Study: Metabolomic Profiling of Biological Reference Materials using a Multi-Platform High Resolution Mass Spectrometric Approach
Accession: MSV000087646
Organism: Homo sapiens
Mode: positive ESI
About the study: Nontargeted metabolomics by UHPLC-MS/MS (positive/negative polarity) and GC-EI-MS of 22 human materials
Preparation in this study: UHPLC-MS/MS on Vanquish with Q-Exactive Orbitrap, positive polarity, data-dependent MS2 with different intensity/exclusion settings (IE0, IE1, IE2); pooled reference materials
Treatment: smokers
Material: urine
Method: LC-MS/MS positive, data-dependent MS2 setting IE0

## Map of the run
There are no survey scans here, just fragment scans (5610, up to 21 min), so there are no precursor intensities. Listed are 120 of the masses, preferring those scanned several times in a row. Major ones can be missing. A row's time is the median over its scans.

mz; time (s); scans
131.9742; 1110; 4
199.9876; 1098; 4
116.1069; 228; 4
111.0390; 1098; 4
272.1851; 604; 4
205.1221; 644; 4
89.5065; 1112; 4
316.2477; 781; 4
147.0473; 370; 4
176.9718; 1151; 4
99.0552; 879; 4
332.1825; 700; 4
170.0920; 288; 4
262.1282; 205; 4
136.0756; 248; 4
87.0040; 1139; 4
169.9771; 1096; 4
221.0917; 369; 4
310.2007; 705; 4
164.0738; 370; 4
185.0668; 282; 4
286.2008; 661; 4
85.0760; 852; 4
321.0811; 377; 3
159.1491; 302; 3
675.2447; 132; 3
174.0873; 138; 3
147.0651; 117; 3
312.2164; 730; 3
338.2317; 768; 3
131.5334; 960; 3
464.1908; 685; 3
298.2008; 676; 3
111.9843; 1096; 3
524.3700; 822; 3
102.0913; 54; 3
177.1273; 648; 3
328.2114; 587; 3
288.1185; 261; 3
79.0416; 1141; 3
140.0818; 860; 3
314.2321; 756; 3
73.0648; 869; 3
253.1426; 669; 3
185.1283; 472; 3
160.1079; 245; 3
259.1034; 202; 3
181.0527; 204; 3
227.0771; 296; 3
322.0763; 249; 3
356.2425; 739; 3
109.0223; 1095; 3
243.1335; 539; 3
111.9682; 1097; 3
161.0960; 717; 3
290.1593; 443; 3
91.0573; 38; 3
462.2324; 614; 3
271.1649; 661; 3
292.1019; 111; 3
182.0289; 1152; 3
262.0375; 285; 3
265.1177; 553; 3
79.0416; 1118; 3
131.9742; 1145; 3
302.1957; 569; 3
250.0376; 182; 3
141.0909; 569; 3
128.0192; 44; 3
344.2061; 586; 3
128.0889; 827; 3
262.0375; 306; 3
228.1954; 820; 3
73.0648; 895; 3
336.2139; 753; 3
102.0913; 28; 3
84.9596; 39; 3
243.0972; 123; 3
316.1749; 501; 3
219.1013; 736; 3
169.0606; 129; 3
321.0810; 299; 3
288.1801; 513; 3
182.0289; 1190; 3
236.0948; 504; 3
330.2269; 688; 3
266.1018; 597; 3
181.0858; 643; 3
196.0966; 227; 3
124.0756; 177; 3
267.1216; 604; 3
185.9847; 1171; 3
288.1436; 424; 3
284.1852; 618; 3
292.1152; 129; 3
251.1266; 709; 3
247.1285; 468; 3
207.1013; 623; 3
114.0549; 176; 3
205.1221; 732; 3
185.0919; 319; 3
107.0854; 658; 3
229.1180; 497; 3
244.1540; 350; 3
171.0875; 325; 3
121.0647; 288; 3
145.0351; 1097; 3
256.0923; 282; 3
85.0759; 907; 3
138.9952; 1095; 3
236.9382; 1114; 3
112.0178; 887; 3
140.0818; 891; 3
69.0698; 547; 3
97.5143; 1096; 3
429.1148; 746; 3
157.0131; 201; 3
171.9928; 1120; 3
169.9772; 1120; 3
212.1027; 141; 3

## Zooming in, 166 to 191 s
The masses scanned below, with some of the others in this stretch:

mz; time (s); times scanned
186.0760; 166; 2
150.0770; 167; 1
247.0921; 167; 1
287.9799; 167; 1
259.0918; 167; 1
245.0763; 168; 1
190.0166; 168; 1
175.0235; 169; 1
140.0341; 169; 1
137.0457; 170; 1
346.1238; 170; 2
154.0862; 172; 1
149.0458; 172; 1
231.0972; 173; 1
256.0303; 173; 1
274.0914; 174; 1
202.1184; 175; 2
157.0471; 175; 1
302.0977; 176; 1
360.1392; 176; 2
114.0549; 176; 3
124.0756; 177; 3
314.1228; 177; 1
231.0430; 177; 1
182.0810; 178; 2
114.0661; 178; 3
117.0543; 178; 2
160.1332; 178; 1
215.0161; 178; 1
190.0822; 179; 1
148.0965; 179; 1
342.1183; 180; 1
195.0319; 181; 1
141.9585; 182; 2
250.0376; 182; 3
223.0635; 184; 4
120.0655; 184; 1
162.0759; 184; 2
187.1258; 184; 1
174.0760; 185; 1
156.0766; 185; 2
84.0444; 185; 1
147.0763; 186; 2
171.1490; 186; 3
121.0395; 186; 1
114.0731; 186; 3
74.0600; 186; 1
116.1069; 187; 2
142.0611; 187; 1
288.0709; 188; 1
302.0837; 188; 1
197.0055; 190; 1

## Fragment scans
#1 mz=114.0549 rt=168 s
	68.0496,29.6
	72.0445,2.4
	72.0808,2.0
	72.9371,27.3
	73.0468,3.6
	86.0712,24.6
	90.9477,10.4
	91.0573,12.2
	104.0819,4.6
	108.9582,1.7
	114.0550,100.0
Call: Ion formula C5H8NO2+; adduct and structure open.

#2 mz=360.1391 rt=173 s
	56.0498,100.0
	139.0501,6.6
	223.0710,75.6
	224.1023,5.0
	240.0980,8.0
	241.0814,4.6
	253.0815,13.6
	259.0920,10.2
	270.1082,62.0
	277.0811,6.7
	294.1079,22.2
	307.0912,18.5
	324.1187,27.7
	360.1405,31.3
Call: Tentatively Cn1cc(C2OC(CO)C(O)C2O)c(=O)n(CCC(N)C(=O)O)c1=O or a related isomer (C14H21N3O8, [M+H]+).
Annotated peaks:
  360.1405: C14H22N3O8+ (precursor)
  324.1187: C14H18N3O6+ (2 H2O lost)
  307.0912: C14H15N2O6+ (2 H2O + NH3 lost)
  294.1079: C13H16N3O5+
  277.0811: C13H13N2O5+
  270.1082: C11H16N3O5+ (C3H6O3 lost)
  259.0920: C10H15N2O6+
  253.0815: C11H13N2O5+
  241.0814: C10H13N2O5+
  240.0980: C10H14N3O4+
  224.1023: C10H14N3O3+
  223.0710: C10H11N2O4+
  139.0501: C6H7N2O2+
  56.0498: C3H6N+
Candidates for C14H21N3O8 [M+H]+, with the chance of each:
  Cn1cc(C2OC(CO)C(O)C2O)c(=O)n(CCC(N)C(=O)O)c1=O, p=0.18
  CC1(c2c[nH]c(=O)n(CCC(N)C(=O)O)c2=O)OC(CO)C(O)C1O, p=0.08
  CC1(C2OC(CO)C(O)C2O)C=NC(=O)N(CCC(N)C(=O)O)C1=O, p=0.07
  other, p=0.67

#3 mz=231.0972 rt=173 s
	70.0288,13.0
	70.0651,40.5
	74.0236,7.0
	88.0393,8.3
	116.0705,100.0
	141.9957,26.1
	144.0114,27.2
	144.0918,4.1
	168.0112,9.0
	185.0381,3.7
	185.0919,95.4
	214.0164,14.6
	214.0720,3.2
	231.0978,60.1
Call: Likely formula C9H14N2O5 ([M+H]+, ion C9H15N2O5+). Likely class: Carboxylic acids and derivatives.
Annotated peaks:
  231.0978: C9H15N2O5+ (precursor)
  185.0919: C8H13N2O3+ (CH2O2 lost)
  116.0705: C5H10NO2+
  88.0393: C3H6NO2+
  74.0236: C2H4NO2+
  70.0651: C4H8N+
  70.0288: C3H4NO+
Candidates for C9H14N2O5 [M+H]+, with the chance of each:
  Aspartyl-proline, NC(CC(=O)O)C(=O)N1CCCC1C(=O)O, p=0.10
  NC(CC(=O)N1CCCC1C(=O)O)C(=O)O (in silico), p=0.03
  other, p=0.87

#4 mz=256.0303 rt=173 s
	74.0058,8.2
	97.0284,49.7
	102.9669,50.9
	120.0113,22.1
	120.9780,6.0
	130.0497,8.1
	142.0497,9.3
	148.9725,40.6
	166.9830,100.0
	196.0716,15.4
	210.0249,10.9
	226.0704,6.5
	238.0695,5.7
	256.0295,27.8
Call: Likely formula C7H13NO5S2 ([M+H]+, ion C7H14NO5S2+). Likely class: Carboxylic acids and derivatives.
Annotated peaks:
  256.0295: C7H14NO5S2+ (precursor)
  210.0249: C6H12NO3S2+ (CH2O2 lost)
  166.9830: C4H7O3S2+ (C3H7NO2 lost)
  148.9725: C4H5O2S2+
  142.0497: C6H8NO3+
  130.0497: C5H8NO3+
  120.9780: C3H5OS2+
  120.0113: C3H6NO2S+
  102.9669: C3H3S2+
  97.0284: C5H5O2+
  74.0058: C2H4NS+
Candidates for C7H13NO5S2 [M+H]+, with the chance of each:
  NC(CSCSCC(O)C(=O)O)C(=O)O, p=0.44
  other, p=0.56

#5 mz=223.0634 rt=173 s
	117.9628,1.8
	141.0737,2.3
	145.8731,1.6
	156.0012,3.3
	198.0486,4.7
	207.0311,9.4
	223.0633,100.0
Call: Reads as siloxane background ion.

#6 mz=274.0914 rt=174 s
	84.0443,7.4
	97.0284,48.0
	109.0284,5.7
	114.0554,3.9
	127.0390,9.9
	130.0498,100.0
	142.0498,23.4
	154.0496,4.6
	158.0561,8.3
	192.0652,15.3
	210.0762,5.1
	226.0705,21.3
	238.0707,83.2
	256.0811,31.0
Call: Ion formula C11H16NO7+; adduct and structure open. Likely class: Carboxylic acids and derivatives.
Annotated peaks:
  256.0811: C11H14NO6+ (H2O lost)
  238.0707: C11H12NO5+ (2 H2O lost)
  226.0705: C10H12NO5+ (CH4O2 lost)
  210.0762: C10H12NO4+ (CH2O2 + H2O lost)
  192.0652: C10H10NO3+
  154.0496: C7H8NO3+
  142.0498: C6H8NO3+
  130.0498: C5H8NO3+
  127.0390: C6H7O3+
  109.0284: C6H5O2+
  97.0284: C5H5O2+
  84.0443: C4H6NO+
Candidates for C11H17NO8 [M+H-H2O]+, with the chance of each:
  N-Fructosyl pyroglutamate, O=C(O)C1CCC(=O)N1CC1(O)OC(CO)C(O)C1O, p=0.12
  O=C(O)C1CCC(=O)N1CC1(O)OCC(O)C(O)C1O, p=0.07
  O=C(CN1C(=O)CCC1C(=O)O)C(O)C(O)C(O)CO, p=0.04
  other, p=0.77

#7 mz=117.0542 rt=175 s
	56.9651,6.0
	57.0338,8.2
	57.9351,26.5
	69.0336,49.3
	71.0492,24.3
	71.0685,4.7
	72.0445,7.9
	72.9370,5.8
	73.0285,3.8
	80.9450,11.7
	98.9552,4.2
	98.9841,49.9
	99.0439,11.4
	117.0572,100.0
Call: Neutral losses: H2O to 99.0439, CH2O2 to 71.0492, C2H4O2 to 57.0338. Small ions: 99.0439 C5H7O2+, 73.0285 C3H5O2+, 72.0445 C3H6NO+, 71.0492 C4H7O+, 69.0336 C4H5O+, 57.0338 C3H5O+.

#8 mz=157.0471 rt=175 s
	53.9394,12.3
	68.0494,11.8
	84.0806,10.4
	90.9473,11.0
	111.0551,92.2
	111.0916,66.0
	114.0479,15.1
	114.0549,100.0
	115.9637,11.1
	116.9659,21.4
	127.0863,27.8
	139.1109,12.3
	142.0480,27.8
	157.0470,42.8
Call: Small ions: 111.0551 C5H7N2O+.

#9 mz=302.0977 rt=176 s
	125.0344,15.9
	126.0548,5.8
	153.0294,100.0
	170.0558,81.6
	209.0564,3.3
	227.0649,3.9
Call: Likely formula C11H15N3O7 ([M+H]+, ion C11H16N3O7+). Likely class: Pyrimidine nucleosides.
Annotated peaks:
  170.0558: C6H8N3O3+
  153.0294: C6H5N2O3+
  126.0548: C6H8NO2+
  125.0344: C5H5N2O2+
Candidates for C11H15N3O7 [M+H]+, with the chance of each:
  5-Carbamoylmethyl uridine, NC(=O)Cc1cn(C2OC(CO)C(O)C2O)c(=O)[nH]c1=O, p=0.50
  other, p=0.50

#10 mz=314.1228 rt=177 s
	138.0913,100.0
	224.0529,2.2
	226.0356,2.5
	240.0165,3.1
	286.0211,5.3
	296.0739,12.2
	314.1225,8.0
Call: Best ion formula, uncertain: C14H20NO7+.
Annotated peaks:
  314.1225: C14H20NO7+ (precursor)
  138.0913: C8H12NO+
Candidates for C14H19NO7 [M+H]+, with the chance of each:
  CN(C)c1ccc(OC2OC(C(=O)O)C(O)C(O)C2O)cc1, p=0.30
  other, p=0.70

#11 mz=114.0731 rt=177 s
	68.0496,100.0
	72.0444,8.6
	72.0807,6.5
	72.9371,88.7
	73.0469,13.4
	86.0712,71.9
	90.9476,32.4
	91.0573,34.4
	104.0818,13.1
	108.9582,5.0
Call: Unassigned.

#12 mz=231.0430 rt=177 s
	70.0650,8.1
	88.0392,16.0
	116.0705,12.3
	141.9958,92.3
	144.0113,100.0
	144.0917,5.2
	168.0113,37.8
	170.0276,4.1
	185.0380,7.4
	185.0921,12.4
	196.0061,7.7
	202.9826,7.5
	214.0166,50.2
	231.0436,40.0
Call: Likely formula C8H10N2O4S ([M+H]+, ion C8H11N2O4S+). Likely class: Carboxylic acids and derivatives.
Annotated peaks:
  231.0436: C8H11N2O4S+ (precursor)
  214.0166: C8H8NO4S+ (NH3 lost)
  196.0061: C8H6NO3S+ (H2O + NH3 lost)
  185.0380: C7H9N2O2S+ (CH2O2 lost)
  170.0276: C7H8NO2S+ (CH3NO2 lost)
  168.0113: C7H6NO2S+ (CH5NO2 lost)
  144.0113: C5H6NO2S+ (C3H5NO2 lost)
  141.9958: C5H4NO2S+ (C3H7NO2 lost)
  116.0705: C5H10NO2+
  88.0392: C3H6NO2+
  70.0650: C4H8N+

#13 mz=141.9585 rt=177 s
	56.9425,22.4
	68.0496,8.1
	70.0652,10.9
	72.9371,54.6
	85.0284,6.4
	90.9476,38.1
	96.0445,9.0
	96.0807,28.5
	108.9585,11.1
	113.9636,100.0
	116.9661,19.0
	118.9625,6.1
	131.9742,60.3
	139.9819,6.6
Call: Reads as inorganic or metal-containing ion.

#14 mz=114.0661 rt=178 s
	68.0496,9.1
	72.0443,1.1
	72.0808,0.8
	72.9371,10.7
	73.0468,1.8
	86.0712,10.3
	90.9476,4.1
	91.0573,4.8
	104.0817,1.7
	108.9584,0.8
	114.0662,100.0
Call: Best ion formula, uncertain: C4H8N3O+.

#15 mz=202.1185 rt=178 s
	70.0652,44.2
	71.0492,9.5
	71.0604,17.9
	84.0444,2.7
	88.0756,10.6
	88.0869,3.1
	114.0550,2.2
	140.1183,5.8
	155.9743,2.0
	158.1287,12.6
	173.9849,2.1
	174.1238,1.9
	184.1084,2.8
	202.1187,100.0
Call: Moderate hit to 2-Oxo-5-(3,3-dimethylguanidine-1-yl)pentanoic acid, CN(C)C(=N)NCCCC(=O)C(=O)O; C8H15N3O3 as [M+H]+. The formula is firmer than the structure.
Annotated peaks:
  202.1187: C8H16N3O3+ (precursor)
  174.1238: C7H16N3O2+ (CO lost)
  158.1287: C7H16N3O+ (CO2 lost)
  140.1183: C7H14N3+ (CH2O3 lost)
  114.0550: C5H8NO2+ (C3H8N2O lost)
  88.0869: C3H10N3+
  71.0604: C3H7N2+
  70.0652: C4H8N+

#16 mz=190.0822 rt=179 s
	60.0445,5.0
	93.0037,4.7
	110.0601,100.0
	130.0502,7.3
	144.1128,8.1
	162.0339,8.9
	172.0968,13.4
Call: Formula candidates: C6H12N3O4+ 0.51. If right, neutral C6H11N3O4, [M+H]+. If C6H12N3O4+: fragment formulas: 130.0502 C5H8NO3+, 60.0445 C2H6NO+.

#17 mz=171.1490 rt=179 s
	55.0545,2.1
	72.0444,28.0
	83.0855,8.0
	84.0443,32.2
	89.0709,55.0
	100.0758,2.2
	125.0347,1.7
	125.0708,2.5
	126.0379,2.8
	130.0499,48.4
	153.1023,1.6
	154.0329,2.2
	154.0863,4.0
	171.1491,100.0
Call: Tentatively 3-Cyclohexyl-1,1-dimethylurea, CN(C)C(=O)NC1CCCCC1 or a related isomer (C9H18N2O, [M+H]+).
Annotated peaks:
  171.1491: C9H19N2O+ (precursor)
  89.0709: C3H9N2O+ (C6H10 lost)
  84.0443: C4H6NO+ (C5H13N lost)
  83.0855: C6H11+ (C3H8N2O lost)
  72.0444: C3H6NO+ (C6H13N lost)
Candidates for C9H18N2O [M+H]+, with the chance of each:
  3-Cyclohexyl-1,1-dimethylurea, CN(C)C(=O)NC1CCCCC1, p=0.30
  other, p=0.70

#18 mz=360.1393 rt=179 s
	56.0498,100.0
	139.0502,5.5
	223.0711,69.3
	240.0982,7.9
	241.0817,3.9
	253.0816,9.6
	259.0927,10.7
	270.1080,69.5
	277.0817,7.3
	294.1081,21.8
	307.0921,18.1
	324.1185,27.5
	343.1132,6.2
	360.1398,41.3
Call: Tentatively Cn1cc(C2OC(CO)C(O)C2O)c(=O)n(CCC(N)C(=O)O)c1=O or a related isomer (C14H21N3O8, [M+H]+).
Annotated peaks:
  360.1398: C14H22N3O8+ (precursor)
  343.1132: C14H19N2O8+ (NH3 lost)
  324.1185: C14H18N3O6+ (2 H2O lost)
  307.0921: C14H15N2O6+ (2 H2O + NH3 lost)
  294.1081: C13H16N3O5+
  277.0817: C13H13N2O5+
  270.1080: C11H16N3O5+ (C3H6O3 lost)
  259.0927: C10H15N2O6+
  253.0816: C11H13N2O5+
  240.0982: C10H14N3O4+
  223.0711: C10H11N2O4+
  139.0502: C6H7N2O2+
  56.0498: C3H6N+
Candidates for C14H21N3O8 [M+H]+, with the chance of each:
  Cn1cc(C2OC(CO)C(O)C2O)c(=O)n(CCC(N)C(=O)O)c1=O, p=0.18
  CC1(c2c[nH]c(=O)n(CCC(N)C(=O)O)c2=O)OC(CO)C(O)C1O, p=0.08
  CC1(C2OC(CO)C(O)C2O)C=NC(=O)N(CCC(N)C(=O)O)C1=O, p=0.07
  other, p=0.67

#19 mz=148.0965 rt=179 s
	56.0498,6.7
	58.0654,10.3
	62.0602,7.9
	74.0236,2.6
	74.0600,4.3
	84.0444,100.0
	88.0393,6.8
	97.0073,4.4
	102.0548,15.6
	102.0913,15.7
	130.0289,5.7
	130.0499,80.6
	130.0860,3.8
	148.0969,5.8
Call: Ion formula C6H14NO3+; adduct and structure open.
Annotated peaks:
  148.0969: C6H14NO3+ (precursor)
  102.0913: C5H12NO+ (CH2O2 lost)
  102.0548: C4H8NO2+ (C2H6O lost)
  88.0393: C3H6NO2+ (C3H8O lost)
  84.0444: C4H6NO+
  74.0600: C3H8NO+ (C3H6O2 lost)
  62.0602: C2H8NO+ (C4H6O2 lost)
  58.0654: C3H8N+ (C3H6O3 lost)
  56.0498: C3H6N+ (C3H8O3 lost)

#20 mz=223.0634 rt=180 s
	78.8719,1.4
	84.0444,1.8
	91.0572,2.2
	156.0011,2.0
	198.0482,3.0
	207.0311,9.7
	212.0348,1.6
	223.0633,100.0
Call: Reads as siloxane background ion.

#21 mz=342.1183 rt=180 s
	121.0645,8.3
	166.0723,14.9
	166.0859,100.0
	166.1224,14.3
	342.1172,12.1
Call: Best ion formula, uncertain: C15H20NO8+.
Annotated peaks:
  342.1172: C15H20NO8+ (precursor)
  166.1224: C10H16NO+
  166.0859: C9H12NO2+
  121.0645: C8H9O+

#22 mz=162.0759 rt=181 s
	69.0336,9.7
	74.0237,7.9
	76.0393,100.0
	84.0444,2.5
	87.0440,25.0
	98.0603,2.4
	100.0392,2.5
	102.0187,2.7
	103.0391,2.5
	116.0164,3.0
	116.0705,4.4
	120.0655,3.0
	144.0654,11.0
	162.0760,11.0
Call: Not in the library, but it fragments like 3-hydroxybutyroyl alanine (CC(O)CC(=O)NC(C)C(=O)O) offset by -14.0157 = -CH2. That gives C6H11NO4 ([M+H]+). Probably one CH2 fewer (demethylated form or lower homolog); the site is not known. Treat the relationship as a lead only.
Annotated peaks:
  162.0760: C6H12NO4+ (precursor)
  144.0654: C6H10NO3+ (H2O lost)
  116.0705: C5H10NO2+ (CH2O2 lost)
  102.0187: C3H4NO3+ (C3H8O lost)
  98.0603: C5H8NO+ (CH2O2 + H2O lost)
  87.0440: C4H7O2+ (C2H5NO2 lost)
  84.0444: C4H6NO+ (C2H6O3 lost)
  76.0393: C2H6NO2+ (C4H6O2 lost)
  74.0237: C2H4NO2+ (C4H8O2 lost)
  69.0336: C4H5O+ (C2H7NO3 lost)

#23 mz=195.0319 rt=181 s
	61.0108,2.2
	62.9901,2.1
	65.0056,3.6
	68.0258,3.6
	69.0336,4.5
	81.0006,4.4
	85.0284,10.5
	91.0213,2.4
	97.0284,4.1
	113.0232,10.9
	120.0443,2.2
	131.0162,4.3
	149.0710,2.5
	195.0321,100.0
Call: Best ion formula, uncertain: C6H11O5S+.
Annotated peaks:
  195.0321: C6H11O5S+ (precursor)
  131.0162: C5H7O2S+ (CH2O2 + H2O lost)
  113.0232: C5H5O3+
  97.0284: C5H5O2+
  91.0213: C3H7OS+
  85.0284: C4H5O2+
  81.0006: CH5O2S+
  69.0336: C4H5O+
  65.0056: CH5OS+
  62.9901: CH3OS+
  61.0108: C2H5S+

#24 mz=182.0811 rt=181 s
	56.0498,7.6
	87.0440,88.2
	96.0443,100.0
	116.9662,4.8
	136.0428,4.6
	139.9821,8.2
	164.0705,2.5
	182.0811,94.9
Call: Ion formula C9H12NO3+; adduct and structure open.
Annotated peaks:
  182.0811: C9H12NO3+ (precursor)
  96.0443: C5H6NO+ (C4H6O2 lost)
  87.0440: C4H7O2+ (C5H5NO lost)
  56.0498: C3H6N+
Candidates for C9H11NO3 [M+H]+, with the chance of each:
  4-(4-oxo-1-pyridinyl)butanoic acid, O=C(O)CCCn1ccc(=O)cc1, p=0.37
  O=C([O-])CCC[n+]1cccc(O)c1 (in silico), p=0.03
  other, p=0.60

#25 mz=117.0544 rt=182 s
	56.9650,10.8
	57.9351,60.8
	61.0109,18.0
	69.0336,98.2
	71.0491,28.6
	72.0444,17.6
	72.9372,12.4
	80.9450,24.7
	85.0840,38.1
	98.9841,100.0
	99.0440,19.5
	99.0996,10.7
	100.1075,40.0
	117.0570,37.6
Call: Likely formula C5H8O3 ([M+H]+, ion C5H9O3+).

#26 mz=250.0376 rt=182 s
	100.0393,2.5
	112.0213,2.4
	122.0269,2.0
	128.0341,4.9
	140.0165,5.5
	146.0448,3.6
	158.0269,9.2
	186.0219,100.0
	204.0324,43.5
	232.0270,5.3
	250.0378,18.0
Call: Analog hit: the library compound | O=C(O)CCC(NC(CS)C(=O)O)C(=O)O | [M+H]+ | delta -2.0157 | -H2. Ion C8H12NO6S+, neutral C8H11NO6S. Most simply two fewer hydrogens (one more ring or double bond), position undetermined. Treat the relationship as a lead only.
Annotated peaks:
  250.0378: C8H12NO6S+ (precursor)
  232.0270: C8H10NO5S+ (H2O lost)
  204.0324: C7H10NO4S+ (CH2O2 lost)
  186.0219: C7H8NO3S+ (CH2O2 + H2O lost)
  158.0269: C6H8NO2S+ (C2H4O4 lost)
  146.0448: C5H8NO4+
  140.0165: C6H6NOS+
  128.0341: C5H6NO3+
  122.0269: C3H8NO2S+
  112.0213: C5H6NS+
  100.0393: C4H6NO2+

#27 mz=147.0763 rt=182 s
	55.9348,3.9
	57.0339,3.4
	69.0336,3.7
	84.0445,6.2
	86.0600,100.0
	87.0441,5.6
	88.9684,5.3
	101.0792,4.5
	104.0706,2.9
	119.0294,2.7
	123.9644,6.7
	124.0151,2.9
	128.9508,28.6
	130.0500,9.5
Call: Likely formula C5H10N2O3 ([M+H]+, ion C5H11N2O3+). Likely class: Carboxylic acids and derivatives.
Annotated peaks:
  130.0500: C5H8NO3+ (NH3 lost)
  87.0441: C4H7O2+ (CH4N2O lost)
  86.0600: C4H8NO+ (CH3NO2 lost)
  84.0445: C4H6NO+ (CH5NO2 lost)

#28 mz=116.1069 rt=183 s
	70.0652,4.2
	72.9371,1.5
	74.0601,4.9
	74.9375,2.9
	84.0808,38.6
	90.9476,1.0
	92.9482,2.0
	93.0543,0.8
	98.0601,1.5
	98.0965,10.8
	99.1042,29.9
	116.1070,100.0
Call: Ion formula C6H14NO+; adduct and structure open.
Annotated peaks:
  116.1070: C6H14NO+ (precursor)
  98.0965: C6H12N+ (H2O lost)
  84.0808: C5H10N+ (CH4O lost)
  74.0601: C3H8NO+ (C3H6 lost)
  70.0652: C4H8N+ (C2H6O lost)

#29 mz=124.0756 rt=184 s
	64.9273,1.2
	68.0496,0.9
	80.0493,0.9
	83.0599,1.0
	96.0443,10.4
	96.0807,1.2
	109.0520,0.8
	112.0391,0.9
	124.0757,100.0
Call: Ion formula C7H10NO+; adduct and structure open.
Annotated peaks:
  124.0757: C7H10NO+ (precursor)
  96.0807: C6H10N+ (CO lost)
  96.0443: C5H6NO+ (C2H4 lost)
  80.0493: C5H6N+ (C2H4O lost)
  68.0496: C4H6N+ (C3H4O lost)

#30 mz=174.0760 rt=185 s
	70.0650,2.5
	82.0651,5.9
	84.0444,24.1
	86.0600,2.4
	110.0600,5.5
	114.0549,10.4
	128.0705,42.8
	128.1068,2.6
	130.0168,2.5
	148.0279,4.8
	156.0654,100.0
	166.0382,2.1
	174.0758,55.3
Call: Likely formula C7H11NO4 ([M+H]+, ion C7H12NO4+).
Annotated peaks:
  174.0758: C7H12NO4+ (precursor)
  156.0654: C7H10NO3+ (H2O lost)
  128.0705: C6H10NO2+ (CH2O2 lost)
  114.0549: C5H8NO2+ (C2H4O2 lost)
  110.0600: C6H8NO+ (CH2O2 + H2O lost)
  84.0444: C4H6NO+ (C3H6O3 lost)
  82.0651: C5H8N+ (C2H4O4 lost)
Candidates for C7H11NO4 [M+H]+, with the chance of each:
  1-(2-hydroxyethyl)-5-oxopyrrolidine-2-carboxylic acid, O=C(O)C1CCC(=O)N1CCO, p=0.17
  4-amino-5,6-dioxoheptanoic acid, CC(=O)C(=O)C(N)CCC(=O)O, p=0.04
  CC(=O)C(=O)NCCCC(=O)O (in silico), p=0.03
  other, p=0.76

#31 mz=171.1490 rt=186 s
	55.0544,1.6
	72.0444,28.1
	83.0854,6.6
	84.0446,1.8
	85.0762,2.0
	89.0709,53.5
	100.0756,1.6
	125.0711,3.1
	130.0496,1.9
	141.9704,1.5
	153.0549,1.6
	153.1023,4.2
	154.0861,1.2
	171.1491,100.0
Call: Likely formula C9H18N2O ([M+H]+, ion C9H19N2O+).
Annotated peaks:
  171.1491: C9H19N2O+ (precursor)
  89.0709: C3H9N2O+ (C6H10 lost)
  83.0854: C6H11+ (C3H8N2O lost)
  72.0444: C3H6NO+ (C6H13N lost)
Candidates for C9H18N2O [M+H]+, with the chance of each:
  3-Cyclohexyl-1,1-dimethylurea, CN(C)C(=O)NC1CCCCC1, p=0.27
  other, p=0.73

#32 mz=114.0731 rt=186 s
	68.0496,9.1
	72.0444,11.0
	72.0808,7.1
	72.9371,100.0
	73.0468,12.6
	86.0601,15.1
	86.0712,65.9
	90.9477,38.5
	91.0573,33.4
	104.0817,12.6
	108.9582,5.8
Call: Unknown.

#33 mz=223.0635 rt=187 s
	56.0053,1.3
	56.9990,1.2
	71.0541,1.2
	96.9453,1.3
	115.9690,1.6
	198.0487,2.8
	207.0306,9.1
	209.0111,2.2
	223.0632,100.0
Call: Reads as siloxane background ion. A better scan would help confirm this.

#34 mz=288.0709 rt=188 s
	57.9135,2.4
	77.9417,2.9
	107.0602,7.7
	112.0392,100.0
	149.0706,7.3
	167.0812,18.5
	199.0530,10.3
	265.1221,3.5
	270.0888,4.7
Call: Neutral losses: C6H8O6 to 112.0392. Small ions: 167.0812 C8H11N2O2+, 112.0392 C5H6NO2+, 107.0602 C6H7N2+.

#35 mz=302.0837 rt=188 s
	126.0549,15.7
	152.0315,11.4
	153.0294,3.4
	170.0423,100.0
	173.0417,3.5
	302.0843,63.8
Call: Likely formula C10H17NO8 ([M+Na]+, ion C10H17NNaO8+).
Annotated peaks:
  302.0843: C10H17NNaO8+ (precursor)
  170.0423: C5H9NNaO4+
  152.0315: C5H7NNaO3+
  126.0549: C6H8NO2+
Candidates for C10H17NO8 [M+Na]+, with the chance of each:
  CC(=O)NC(COC1OCC(O)C(O)C1O)C(=O)O (in silico), p=0.14
  other, p=0.86

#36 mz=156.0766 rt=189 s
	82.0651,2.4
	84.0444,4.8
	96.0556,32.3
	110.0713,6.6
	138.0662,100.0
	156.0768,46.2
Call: Likely formula C6H9N3O2 ([M+H]+, ion C6H10N3O2+).
Annotated peaks:
  156.0768: C6H10N3O2+ (precursor)
  138.0662: C6H8N3O+ (H2O lost)
  110.0713: C5H8N3+ (CH2O2 lost)
  96.0556: C4H6N3+ (C2H4O2 lost)
  84.0444: C4H6NO+ (C2H4N2O lost)
Candidates for C6H9N3O2 [M+H]+, with the chance of each:
  3-(2-amino-1H-imidazol-5-yl)propanoic acid, Nc1ncc(CCC(=O)O)[nH]1, p=0.23
  other, p=0.77

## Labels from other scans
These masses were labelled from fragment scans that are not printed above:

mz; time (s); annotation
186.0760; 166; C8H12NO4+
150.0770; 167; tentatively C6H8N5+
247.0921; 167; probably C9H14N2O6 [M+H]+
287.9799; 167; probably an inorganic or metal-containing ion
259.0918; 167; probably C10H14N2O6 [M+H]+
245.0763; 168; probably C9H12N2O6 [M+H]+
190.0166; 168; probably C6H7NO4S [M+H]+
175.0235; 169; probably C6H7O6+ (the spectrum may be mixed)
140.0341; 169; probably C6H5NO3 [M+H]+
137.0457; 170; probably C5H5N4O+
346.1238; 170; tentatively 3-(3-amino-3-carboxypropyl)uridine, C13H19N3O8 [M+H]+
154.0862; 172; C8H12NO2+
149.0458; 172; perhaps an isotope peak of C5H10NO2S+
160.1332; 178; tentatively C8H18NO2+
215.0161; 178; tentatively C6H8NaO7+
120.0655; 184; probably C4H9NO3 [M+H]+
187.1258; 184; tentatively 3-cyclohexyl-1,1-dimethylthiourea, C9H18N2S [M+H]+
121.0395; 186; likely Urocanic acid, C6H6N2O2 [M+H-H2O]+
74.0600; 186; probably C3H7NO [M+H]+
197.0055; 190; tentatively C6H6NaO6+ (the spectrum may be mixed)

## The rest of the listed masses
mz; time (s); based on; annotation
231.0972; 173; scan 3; probably C9H14N2O5 [M+H]+
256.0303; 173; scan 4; probably C7H13NO5S2 [M+H]+
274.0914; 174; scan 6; C11H16NO7+
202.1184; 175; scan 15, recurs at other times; tentatively 2-Oxo-5-(3,3-dimethylguanidine-1-yl)pentanoic acid or an isomer, C8H15N3O3 [M+H]+ (perhaps background, or a peak's tail)
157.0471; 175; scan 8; no label
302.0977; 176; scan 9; probably C11H15N3O7 [M+H]+
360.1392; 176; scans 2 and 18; tentatively Cn1cc(C2OC(CO)C(O)C2O)c(=O)n(CCC(N)C(=O)O)c1=O or an isomer, C14H21N3O8 [M+H]+
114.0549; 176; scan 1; probably C5H8NO2+
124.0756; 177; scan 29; C7H10NO+
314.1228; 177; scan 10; tentatively C14H20NO7+
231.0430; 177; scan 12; probably C8H10N2O4S [M+H]+
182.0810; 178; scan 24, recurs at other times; C9H12NO3+ (perhaps background, or a peak's tail)
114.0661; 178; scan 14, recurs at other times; tentatively C4H8N3O+ (perhaps background, or a peak's tail)
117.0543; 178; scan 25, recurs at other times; probably C5H8O3 [M+H]+ (perhaps background, or a peak's tail)
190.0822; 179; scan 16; no label
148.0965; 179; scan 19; C6H14NO3+
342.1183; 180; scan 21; tentatively C15H20NO8+
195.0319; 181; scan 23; tentatively C6H11O5S+
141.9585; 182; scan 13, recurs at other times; probably an inorganic or metal-containing ion (perhaps background, or a peak's tail)
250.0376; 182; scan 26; probably C8H11NO6S [M+H]+
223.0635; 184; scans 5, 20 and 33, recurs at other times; probably a siloxane background ion (perhaps background, or a peak's tail)
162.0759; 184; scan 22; probably C6H11NO4 [M+H]+
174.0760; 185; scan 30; probably C7H11NO4 [M+H]+
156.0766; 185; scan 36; probably C6H9N3O2 [M+H]+
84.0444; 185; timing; probably [M+H-2H2O]+ of the molecule that gives 120.0655 (C4H9NO3)
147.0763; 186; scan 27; probably C5H10N2O3 [M+H]+
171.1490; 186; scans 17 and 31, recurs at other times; tentatively 3-Cyclohexyl-1,1-dimethylurea or an isomer, C9H18N2O [M+H]+ (perhaps background, or a peak's tail)
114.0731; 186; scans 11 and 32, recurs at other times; no label (perhaps background, or a peak's tail)
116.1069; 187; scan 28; C6H14NO+
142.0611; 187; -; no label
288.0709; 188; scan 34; no label
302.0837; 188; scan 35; probably C10H17NO8 [M+Na]+

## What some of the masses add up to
- At 184 s, 2 masses probably come from one molecule, C4H9NO3: 120.0655 [M+H]+ and 84.0444 [M+H-2H2O]+.